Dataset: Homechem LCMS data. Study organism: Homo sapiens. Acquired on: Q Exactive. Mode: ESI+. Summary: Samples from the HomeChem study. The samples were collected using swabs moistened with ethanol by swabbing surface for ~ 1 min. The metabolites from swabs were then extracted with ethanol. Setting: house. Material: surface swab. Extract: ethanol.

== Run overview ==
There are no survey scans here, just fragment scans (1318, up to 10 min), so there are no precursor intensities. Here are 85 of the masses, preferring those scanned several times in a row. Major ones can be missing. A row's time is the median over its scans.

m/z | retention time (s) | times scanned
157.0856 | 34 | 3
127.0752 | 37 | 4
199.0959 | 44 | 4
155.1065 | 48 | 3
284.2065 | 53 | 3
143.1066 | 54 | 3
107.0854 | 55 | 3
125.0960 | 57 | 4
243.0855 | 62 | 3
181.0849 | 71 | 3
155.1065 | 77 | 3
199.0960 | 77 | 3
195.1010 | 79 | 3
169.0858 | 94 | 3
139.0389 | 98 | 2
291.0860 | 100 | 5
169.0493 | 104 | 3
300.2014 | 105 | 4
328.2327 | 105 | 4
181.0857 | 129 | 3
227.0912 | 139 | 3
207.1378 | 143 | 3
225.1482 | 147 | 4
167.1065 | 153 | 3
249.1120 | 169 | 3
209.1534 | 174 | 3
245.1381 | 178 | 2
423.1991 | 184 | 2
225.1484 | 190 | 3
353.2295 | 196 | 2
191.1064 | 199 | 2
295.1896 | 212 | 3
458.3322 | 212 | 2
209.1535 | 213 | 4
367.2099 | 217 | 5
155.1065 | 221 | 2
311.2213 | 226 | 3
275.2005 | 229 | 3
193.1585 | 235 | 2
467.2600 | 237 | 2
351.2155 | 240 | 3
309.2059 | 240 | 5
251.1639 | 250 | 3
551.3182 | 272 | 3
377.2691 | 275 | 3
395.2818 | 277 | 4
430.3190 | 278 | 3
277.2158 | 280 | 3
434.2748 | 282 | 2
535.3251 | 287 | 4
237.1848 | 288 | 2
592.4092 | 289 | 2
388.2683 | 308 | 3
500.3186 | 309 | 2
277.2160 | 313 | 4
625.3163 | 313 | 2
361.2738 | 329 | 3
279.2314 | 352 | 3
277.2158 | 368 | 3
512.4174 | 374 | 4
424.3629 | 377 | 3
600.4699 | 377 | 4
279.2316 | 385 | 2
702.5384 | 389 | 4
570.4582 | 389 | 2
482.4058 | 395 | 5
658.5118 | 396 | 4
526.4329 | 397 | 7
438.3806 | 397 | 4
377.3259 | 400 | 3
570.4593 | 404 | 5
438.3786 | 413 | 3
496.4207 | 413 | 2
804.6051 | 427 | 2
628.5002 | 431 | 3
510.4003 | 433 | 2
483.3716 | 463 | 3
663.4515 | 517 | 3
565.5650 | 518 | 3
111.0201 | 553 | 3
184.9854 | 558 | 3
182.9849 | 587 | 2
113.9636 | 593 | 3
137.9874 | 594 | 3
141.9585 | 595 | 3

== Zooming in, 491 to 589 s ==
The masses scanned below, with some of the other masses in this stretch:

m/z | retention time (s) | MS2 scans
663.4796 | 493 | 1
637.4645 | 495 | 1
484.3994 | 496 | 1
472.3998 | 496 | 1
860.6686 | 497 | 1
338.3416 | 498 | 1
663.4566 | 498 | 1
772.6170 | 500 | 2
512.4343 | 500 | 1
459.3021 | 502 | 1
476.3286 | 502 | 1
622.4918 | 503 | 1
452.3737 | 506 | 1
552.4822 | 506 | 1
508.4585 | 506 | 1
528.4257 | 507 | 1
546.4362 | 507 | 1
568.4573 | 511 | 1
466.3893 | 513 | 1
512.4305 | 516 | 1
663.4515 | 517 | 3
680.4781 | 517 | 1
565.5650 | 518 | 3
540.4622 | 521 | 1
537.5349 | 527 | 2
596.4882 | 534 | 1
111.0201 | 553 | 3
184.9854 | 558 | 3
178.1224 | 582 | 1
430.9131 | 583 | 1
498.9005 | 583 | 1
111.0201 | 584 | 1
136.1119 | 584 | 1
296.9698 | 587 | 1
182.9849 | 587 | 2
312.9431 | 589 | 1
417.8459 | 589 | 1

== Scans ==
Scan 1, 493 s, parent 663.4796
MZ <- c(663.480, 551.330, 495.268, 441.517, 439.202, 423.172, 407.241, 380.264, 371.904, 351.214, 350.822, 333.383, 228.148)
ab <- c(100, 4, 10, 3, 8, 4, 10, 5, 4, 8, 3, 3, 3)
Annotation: Ion formula C37H68NaO8+; adduct and structure open. This scan alone may not settle the call.

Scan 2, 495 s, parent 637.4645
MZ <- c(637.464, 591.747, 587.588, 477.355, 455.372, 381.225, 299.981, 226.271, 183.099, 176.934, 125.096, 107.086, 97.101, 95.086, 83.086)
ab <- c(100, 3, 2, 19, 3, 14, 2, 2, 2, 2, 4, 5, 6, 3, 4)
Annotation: Ion formula probably C35H66NaO8+.
Peaks: 637.464: precursor; 477.355: C27H50NaO5+; 455.372: C27H51O5+; 381.225: C19H34NaO6+; 183.099: C8H16NaO3+; 125.096: C8H13O+; 107.086: C8H11+; 97.101: C7H13+; 95.086: C7H11+; 83.086: C6H11+

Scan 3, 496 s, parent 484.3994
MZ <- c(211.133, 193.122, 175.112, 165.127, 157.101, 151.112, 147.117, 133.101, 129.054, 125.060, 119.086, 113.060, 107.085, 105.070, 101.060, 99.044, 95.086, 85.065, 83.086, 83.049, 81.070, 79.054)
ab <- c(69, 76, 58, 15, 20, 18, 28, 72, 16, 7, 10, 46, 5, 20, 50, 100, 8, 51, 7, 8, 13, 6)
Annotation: Ion formula C28H54NO5+; adduct and structure open. Confidence 0.96.
Peaks: 211.133: C12H19O3+; 193.122: C12H17O2+; 175.112: C12H15O+; 165.127: C11H17O+; 157.101: C12H13+; 151.112: C10H15O+; 147.117: C11H15+; 133.101: C10H13+; 129.054: C6H9O3+; 125.060: C7H9O2+; 119.086: C9H11+; 113.060: C6H9O2+; 107.085: C8H11+; 105.070: C8H9+; 101.060: C5H9O2+; 99.044: C5H7O2+; 95.086: C7H11+; 85.065: C5H9O+; 83.086: C6H11+; 83.049: C5H7O+; 81.070: C6H9+; 79.054: C6H7+

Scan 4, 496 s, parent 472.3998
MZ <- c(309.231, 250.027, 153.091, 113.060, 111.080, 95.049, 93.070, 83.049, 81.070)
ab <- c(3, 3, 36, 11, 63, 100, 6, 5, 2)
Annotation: The ion is best explained as C27H54NO5+.
Peaks: 153.091: C9H13O2+; 113.060: C6H9O2+; 111.080: C7H11O+; 95.049: C6H7O+; 93.070: C7H9+; 83.049: C5H7O+

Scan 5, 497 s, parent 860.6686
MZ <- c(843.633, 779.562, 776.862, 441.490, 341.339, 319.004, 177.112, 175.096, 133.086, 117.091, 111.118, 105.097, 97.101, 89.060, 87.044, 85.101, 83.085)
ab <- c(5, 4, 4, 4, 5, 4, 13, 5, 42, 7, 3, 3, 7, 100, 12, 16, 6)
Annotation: [M+NH4]+ of C44H90O14; a weak lead is CCCCCCCCCCCCCCCCCCOCCOCCOCCOCCOCCOCCOCCOCCOCCOCCOCCOCCOCCO or something close to it. Confidence 0.60. Class: Organooxygen compounds.
Peaks: 177.112: C8H17O4+; 175.096: C8H15O4+; 133.086: C6H13O3+; 117.091: C6H13O2+; 97.101: C7H13+; 89.060: C4H9O2+; 87.044: C4H7O2+; 85.101: C6H13+; 83.085: C6H11+

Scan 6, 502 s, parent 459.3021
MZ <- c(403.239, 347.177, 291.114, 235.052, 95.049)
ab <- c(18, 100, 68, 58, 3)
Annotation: C28H44O3P+; most likely C28H43O3P as [M+H]+. No structure assigned. Confidence 0.90.
Peaks: 403.239: C24H36O3P+; 347.177: C20H28O3P+; 291.114: C16H20O3P+; 235.052: C12H12O3P+
Possible structures for C28H43O3P [M+H]+ (probability): bis(2,4-ditert-butylphenyl) hydrogen phosphite, CC(C)(C)c1ccc(OP(O)Oc2ccc(C(C)(C)C)cc2C(C)(C)C)c(C(C)(C)C)c1, p=0.49; bis(3,5-ditert-butylphenyl) hydrogen phosphite, CC(C)(C)c1cc(OP(O)Oc2cc(C(C)(C)C)cc(C(C)(C)C)c2)cc(C(C)(C)C)c1, p=0.03; bis(3,4-ditert-butylphenyl) hydrogen phosphite, CC(C)(C)c1ccc(OP(O)Oc2ccc(C(C)(C)C)c(C(C)(C)C)c2)cc1C(C)(C)C, p=0.03; other, p=0.45

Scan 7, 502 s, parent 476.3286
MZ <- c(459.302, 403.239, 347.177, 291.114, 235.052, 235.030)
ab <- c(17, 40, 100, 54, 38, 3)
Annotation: Comes out with scan 6, and together they fit one molecule, C28H43O3P, as [M+H]+ there and [M+NH4]+ here. [M+NH4]+ of C28H43O3P; best candidate, uncertain: bis(2,4-ditert-butylphenyl) hydrogen phosphite, CC(C)(C)c1ccc(OP(O)Oc2ccc(C(C)(C)C)cc2C(C)(C)C)c(C(C)(C)C)c1. Confidence 0.57. Class: Benzene and substituted derivatives.
Peaks: 459.302: C28H44O3P+; 403.239: C24H36O3P+; 347.177: C20H28O3P+; 291.114: C16H20O3P+; 235.052: C12H12O3P+
Possible structures for C28H43O3P [M+NH4]+ (probability): bis(2,4-ditert-butylphenyl) hydrogen phosphite, CC(C)(C)c1ccc(OP(O)Oc2ccc(C(C)(C)C)cc2C(C)(C)C)c(C(C)(C)C)c1, p=0.57; other, p=0.43

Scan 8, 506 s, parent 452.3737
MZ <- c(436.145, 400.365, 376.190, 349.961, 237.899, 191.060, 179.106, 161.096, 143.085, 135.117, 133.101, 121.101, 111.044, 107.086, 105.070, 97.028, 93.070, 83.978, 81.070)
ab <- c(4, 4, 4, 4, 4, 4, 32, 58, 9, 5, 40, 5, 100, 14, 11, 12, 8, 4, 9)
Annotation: Ion formula probably C27H50NO4+. Confidence 0.59.
Peaks: 179.106: C11H15O2+; 161.096: C11H13O+; 143.085: C11H11+; 135.117: C10H15+; 133.101: C10H13+; 121.101: C9H13+; 111.044: C6H7O2+; 107.086: C8H11+; 105.070: C8H9+; 97.028: C5H5O2+; 93.070: C7H9+; 81.070: C6H9+

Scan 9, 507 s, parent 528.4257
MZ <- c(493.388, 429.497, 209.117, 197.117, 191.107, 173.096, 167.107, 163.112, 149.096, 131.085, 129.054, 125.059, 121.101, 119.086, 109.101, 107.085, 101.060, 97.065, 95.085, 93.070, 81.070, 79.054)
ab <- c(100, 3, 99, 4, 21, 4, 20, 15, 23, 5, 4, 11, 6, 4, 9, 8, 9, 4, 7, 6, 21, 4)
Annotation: Ion formula C30H58NO6+; adduct and structure open. Confidence 0.98.
Peaks: 493.388: C30H53O5+; 209.117: C12H17O3+; 191.107: C12H15O2+; 167.107: C10H15O2+; 163.112: C11H15O+; 149.096: C10H13O+; 131.085: C10H11+; 125.059: C7H9O2+; 121.101: C9H13+; 109.101: C8H13+; 107.085: C8H11+; 101.060: C5H9O2+; 97.065: C6H9O+; 95.085: C7H11+; 93.070: C7H9+; 81.070: C6H9+; 79.054: C6H7+

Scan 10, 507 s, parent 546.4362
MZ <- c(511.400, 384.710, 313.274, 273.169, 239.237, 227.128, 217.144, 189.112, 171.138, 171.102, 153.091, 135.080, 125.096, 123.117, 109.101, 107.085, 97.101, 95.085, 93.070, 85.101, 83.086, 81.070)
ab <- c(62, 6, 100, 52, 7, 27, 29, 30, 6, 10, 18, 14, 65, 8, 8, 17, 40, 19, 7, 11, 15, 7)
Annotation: C30H60NO7+; most likely C30H56O7 as [M+NH4]+. No structure assigned. Confidence 1.00. Class: Glycerolipids.
Peaks: 511.400: C30H55O6+; 313.274: C19H37O3+; 273.169: C14H25O5+; 239.237: C16H31O+; 227.128: C12H19O4+; 217.144: C11H21O4+; 189.112: C9H17O4+; 171.138: C10H19O2+; 171.102: C9H15O3+; 153.091: C9H13O2+; 135.080: C9H11O+; 125.096: C8H13O+; 123.117: C9H15+; 109.101: C8H13+; 107.085: C8H11+; 97.101: C7H13+; 95.085: C7H11+; 93.070: C7H9+; 85.101: C6H13+; 83.086: C6H11+; 81.070: C6H9+
Possible structures for C30H56O7 [M+NH4]+ (probability): CCCCCCCCCCCCCCCC(=O)OCC(CO)OC(=O)CCCCCCCC(=O)OCC (in silico), p=0.06; CCCCCCCCCCCCCCCC(=O)OC(CO)COC(=O)CCCCCCCC(=O)OCC (in silico), p=0.06; CCCCCCCCCCCCCCCC(=O)OCC(O)COC(=O)CCCCCCCC(=O)OCC (in silico), p=0.04; other, p=0.84

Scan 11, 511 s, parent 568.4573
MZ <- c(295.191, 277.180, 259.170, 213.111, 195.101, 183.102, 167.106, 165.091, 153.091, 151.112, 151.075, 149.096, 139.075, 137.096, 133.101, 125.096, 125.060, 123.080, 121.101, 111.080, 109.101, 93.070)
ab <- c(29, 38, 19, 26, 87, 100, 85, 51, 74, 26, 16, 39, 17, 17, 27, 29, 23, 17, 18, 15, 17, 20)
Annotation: Ion formula C33H62NO6+; adduct and structure open. Confidence 0.99.
Peaks: 295.191: C17H27O4+; 277.180: C17H25O3+; 259.170: C17H23O2+; 213.111: C11H17O4+; 195.101: C11H15O3+; 183.102: C10H15O3+; 167.106: C10H15O2+; 165.091: C10H13O2+; 153.091: C9H13O2+; 151.112: C10H15O+; 151.075: C9H11O2+; 149.096: C10H13O+; 139.075: C8H11O2+; 137.096: C9H13O+; 133.101: C10H13+; 125.096: C8H13O+; 125.060: C7H9O2+; 123.080: C8H11O+; 121.101: C9H13+; 111.080: C7H11O+; 109.101: C8H13+; 93.070: C7H9+

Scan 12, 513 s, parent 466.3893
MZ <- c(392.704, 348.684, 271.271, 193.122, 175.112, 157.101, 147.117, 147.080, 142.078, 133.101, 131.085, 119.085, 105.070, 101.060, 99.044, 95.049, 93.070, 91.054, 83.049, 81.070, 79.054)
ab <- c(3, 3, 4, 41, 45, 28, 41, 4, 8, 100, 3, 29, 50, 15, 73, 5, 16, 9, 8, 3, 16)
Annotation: Ion formula C28H52NO4+; adduct and structure open. Confidence 0.96.
Peaks: 193.122: C12H17O2+; 175.112: C12H15O+; 157.101: C12H13+; 147.117: C11H15+; 133.101: C10H13+; 119.085: C9H11+; 105.070: C8H9+; 101.060: C5H9O2+; 99.044: C5H7O2+; 95.049: C6H7O+; 93.070: C7H9+; 91.054: C7H7+; 83.049: C5H7O+; 79.054: C6H7+

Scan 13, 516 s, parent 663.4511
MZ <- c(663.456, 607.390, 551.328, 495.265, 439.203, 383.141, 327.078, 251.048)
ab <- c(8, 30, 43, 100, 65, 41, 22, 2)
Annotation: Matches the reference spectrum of Tris(2,4-di-tert-butylphenyl)phosphate. Formula C42H63O4P, ion [M+H]+, structure CC(C)(C)c1ccc(OP(=O)(Oc2ccc(C(C)(C)C)cc2C(C)(C)C)Oc2ccc(C(C)(C)C)cc2C(C)(C)C)c(C(C)(C)C)c1. Belongs to Organic acids and derivatives > Organic phosphoric acids and derivatives.
Peaks: 663.456: precursor; 607.390: C38H56O4P+; 551.328: C34H48O4P+; 495.265: C30H40O4P+; 439.203: C26H32O4P+; 383.141: C22H24O4P+

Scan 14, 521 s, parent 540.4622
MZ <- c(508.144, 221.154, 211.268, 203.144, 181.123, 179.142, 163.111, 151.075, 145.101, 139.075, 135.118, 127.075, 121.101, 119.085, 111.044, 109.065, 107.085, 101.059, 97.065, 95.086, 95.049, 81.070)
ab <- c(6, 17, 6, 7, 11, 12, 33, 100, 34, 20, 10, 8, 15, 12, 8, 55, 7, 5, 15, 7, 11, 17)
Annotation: Ion formula probably C32H62NO5+. This scan alone may not settle the call. Confidence 0.71.
Peaks: 221.154: C14H21O2+; 203.144: C14H19O+; 181.123: C11H17O2+; 179.142: C12H19O+; 163.111: C11H15O+; 151.075: C9H11O2+; 145.101: C11H13+; 139.075: C8H11O2+; 135.118: C10H15+; 127.075: C7H11O2+; 121.101: C9H13+; 119.085: C9H11+; 111.044: C6H7O2+; 109.065: C7H9O+; 107.085: C8H11+; 101.059: C5H9O2+; 97.065: C6H9O+; 95.086: C7H11+; 95.049: C6H7O+; 81.070: C6H9+

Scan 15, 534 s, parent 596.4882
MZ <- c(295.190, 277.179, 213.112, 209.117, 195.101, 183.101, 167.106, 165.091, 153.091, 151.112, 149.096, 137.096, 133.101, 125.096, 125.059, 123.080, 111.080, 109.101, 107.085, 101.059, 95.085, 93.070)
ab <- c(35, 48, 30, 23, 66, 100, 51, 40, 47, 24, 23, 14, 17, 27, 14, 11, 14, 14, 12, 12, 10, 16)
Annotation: C35H66NO6+; most likely C35H62O6 as [M+NH4]+. No structure assigned. Confidence 0.93.
Peaks: 295.190: C17H27O4+; 277.179: C17H25O3+; 213.112: C11H17O4+; 209.117: C12H17O3+; 195.101: C11H15O3+; 183.101: C10H15O3+; 167.106: C10H15O2+; 165.091: C10H13O2+; 153.091: C9H13O2+; 151.112: C10H15O+; 149.096: C10H13O+; 137.096: C9H13O+; 133.101: C10H13+; 125.096: C8H13O+; 125.059: C7H9O2+; 123.080: C8H11O+; 111.080: C7H11O+; 109.101: C8H13+; 107.085: C8H11+; 101.059: C5H9O2+; 95.085: C7H11+; 93.070: C7H9+

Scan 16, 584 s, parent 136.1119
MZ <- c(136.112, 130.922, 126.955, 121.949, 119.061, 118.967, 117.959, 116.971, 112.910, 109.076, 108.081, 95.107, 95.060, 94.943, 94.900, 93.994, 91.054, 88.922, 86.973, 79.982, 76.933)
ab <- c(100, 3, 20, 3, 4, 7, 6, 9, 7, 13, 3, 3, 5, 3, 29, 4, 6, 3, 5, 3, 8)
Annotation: Ion formula probably C9H14N+.

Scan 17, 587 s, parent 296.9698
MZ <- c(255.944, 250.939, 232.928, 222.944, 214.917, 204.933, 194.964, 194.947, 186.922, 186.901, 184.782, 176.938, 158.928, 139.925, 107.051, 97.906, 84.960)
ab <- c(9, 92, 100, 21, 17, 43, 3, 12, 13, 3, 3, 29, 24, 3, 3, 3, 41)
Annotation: Reads as inorganic or metal-containing ion. Confidence 0.80.

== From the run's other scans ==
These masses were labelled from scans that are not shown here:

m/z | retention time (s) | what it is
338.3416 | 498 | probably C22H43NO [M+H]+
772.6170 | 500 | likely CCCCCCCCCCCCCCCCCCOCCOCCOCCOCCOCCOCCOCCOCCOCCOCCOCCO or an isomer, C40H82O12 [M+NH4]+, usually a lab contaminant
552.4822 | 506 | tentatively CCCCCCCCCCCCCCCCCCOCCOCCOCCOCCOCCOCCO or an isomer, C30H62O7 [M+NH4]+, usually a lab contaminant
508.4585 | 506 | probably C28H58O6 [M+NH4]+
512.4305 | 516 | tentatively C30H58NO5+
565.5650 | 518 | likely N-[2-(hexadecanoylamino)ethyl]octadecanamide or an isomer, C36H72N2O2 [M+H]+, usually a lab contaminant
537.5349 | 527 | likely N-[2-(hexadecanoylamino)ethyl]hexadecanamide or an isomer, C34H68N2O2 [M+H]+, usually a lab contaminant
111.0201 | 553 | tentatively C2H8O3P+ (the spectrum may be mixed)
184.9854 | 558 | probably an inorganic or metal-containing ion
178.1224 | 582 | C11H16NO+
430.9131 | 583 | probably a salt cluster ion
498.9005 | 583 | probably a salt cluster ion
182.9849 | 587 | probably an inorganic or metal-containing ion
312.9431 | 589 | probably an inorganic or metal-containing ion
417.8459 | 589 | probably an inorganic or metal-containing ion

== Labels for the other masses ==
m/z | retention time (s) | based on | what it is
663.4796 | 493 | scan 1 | probably C37H68NaO8+
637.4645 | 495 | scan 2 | tentatively C35H66NaO8+
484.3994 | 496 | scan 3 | C28H54NO5+
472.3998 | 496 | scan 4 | C27H54NO5+
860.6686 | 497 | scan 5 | tentatively CCCCCCCCCCCCCCCCCCOCCOCCOCCOCCOCCOCCOCCOCCOCCOCCOCCOCCOCCO or an isomer, C44H90O14 [M+NH4]+, usually a lab contaminant
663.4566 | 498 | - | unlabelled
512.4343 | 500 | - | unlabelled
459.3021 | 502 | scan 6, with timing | probably [M+H]+ of the molecule that gives 476.3286 (C28H43O3P), usually a lab contaminant
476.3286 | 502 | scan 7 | tentatively bis(2,4-ditert-butylphenyl) hydrogen phosphite, C28H43O3P [M+NH4]+, usually a lab contaminant
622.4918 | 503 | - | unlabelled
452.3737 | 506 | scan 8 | tentatively C27H50NO4+
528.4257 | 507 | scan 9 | C30H58NO6+
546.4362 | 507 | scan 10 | probably C30H56O7 [M+NH4]+
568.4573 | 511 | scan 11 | C33H62NO6+
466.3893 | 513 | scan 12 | C28H52NO4+
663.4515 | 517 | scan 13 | putatively Tris(2,4-di-tert-butylphenyl)phosphate, C42H63O4P [M+H]+, usually a lab contaminant
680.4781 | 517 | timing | probably [M+NH4]+ of the molecule that gives 663.4515 (putatively Tris(2,4-di-tert-butylphenyl)phosphate), usually a lab contaminant
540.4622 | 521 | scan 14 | tentatively C32H62NO5+
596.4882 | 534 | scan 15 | probably C35H62O6 [M+NH4]+
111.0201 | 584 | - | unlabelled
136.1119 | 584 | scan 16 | tentatively C9H14N+
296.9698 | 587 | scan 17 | probably an inorganic or metal-containing ion

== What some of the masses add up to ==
- At 502 s, 2 masses probably come from one molecule, tentatively bis(2,4-ditert-butylphenyl) hydrogen phosphite (C28H43O3P), usually a lab contaminant: 476.3286 [M+NH4]+ and 459.3021 [M+H]+.
- At 517 s, 2 masses probably come from one molecule, putatively Tris(2,4-di-tert-butylphenyl)phosphate (C42H63O4P), usually a lab contaminant: 663.4515 [M+H]+ and 680.4781 [M+NH4]+.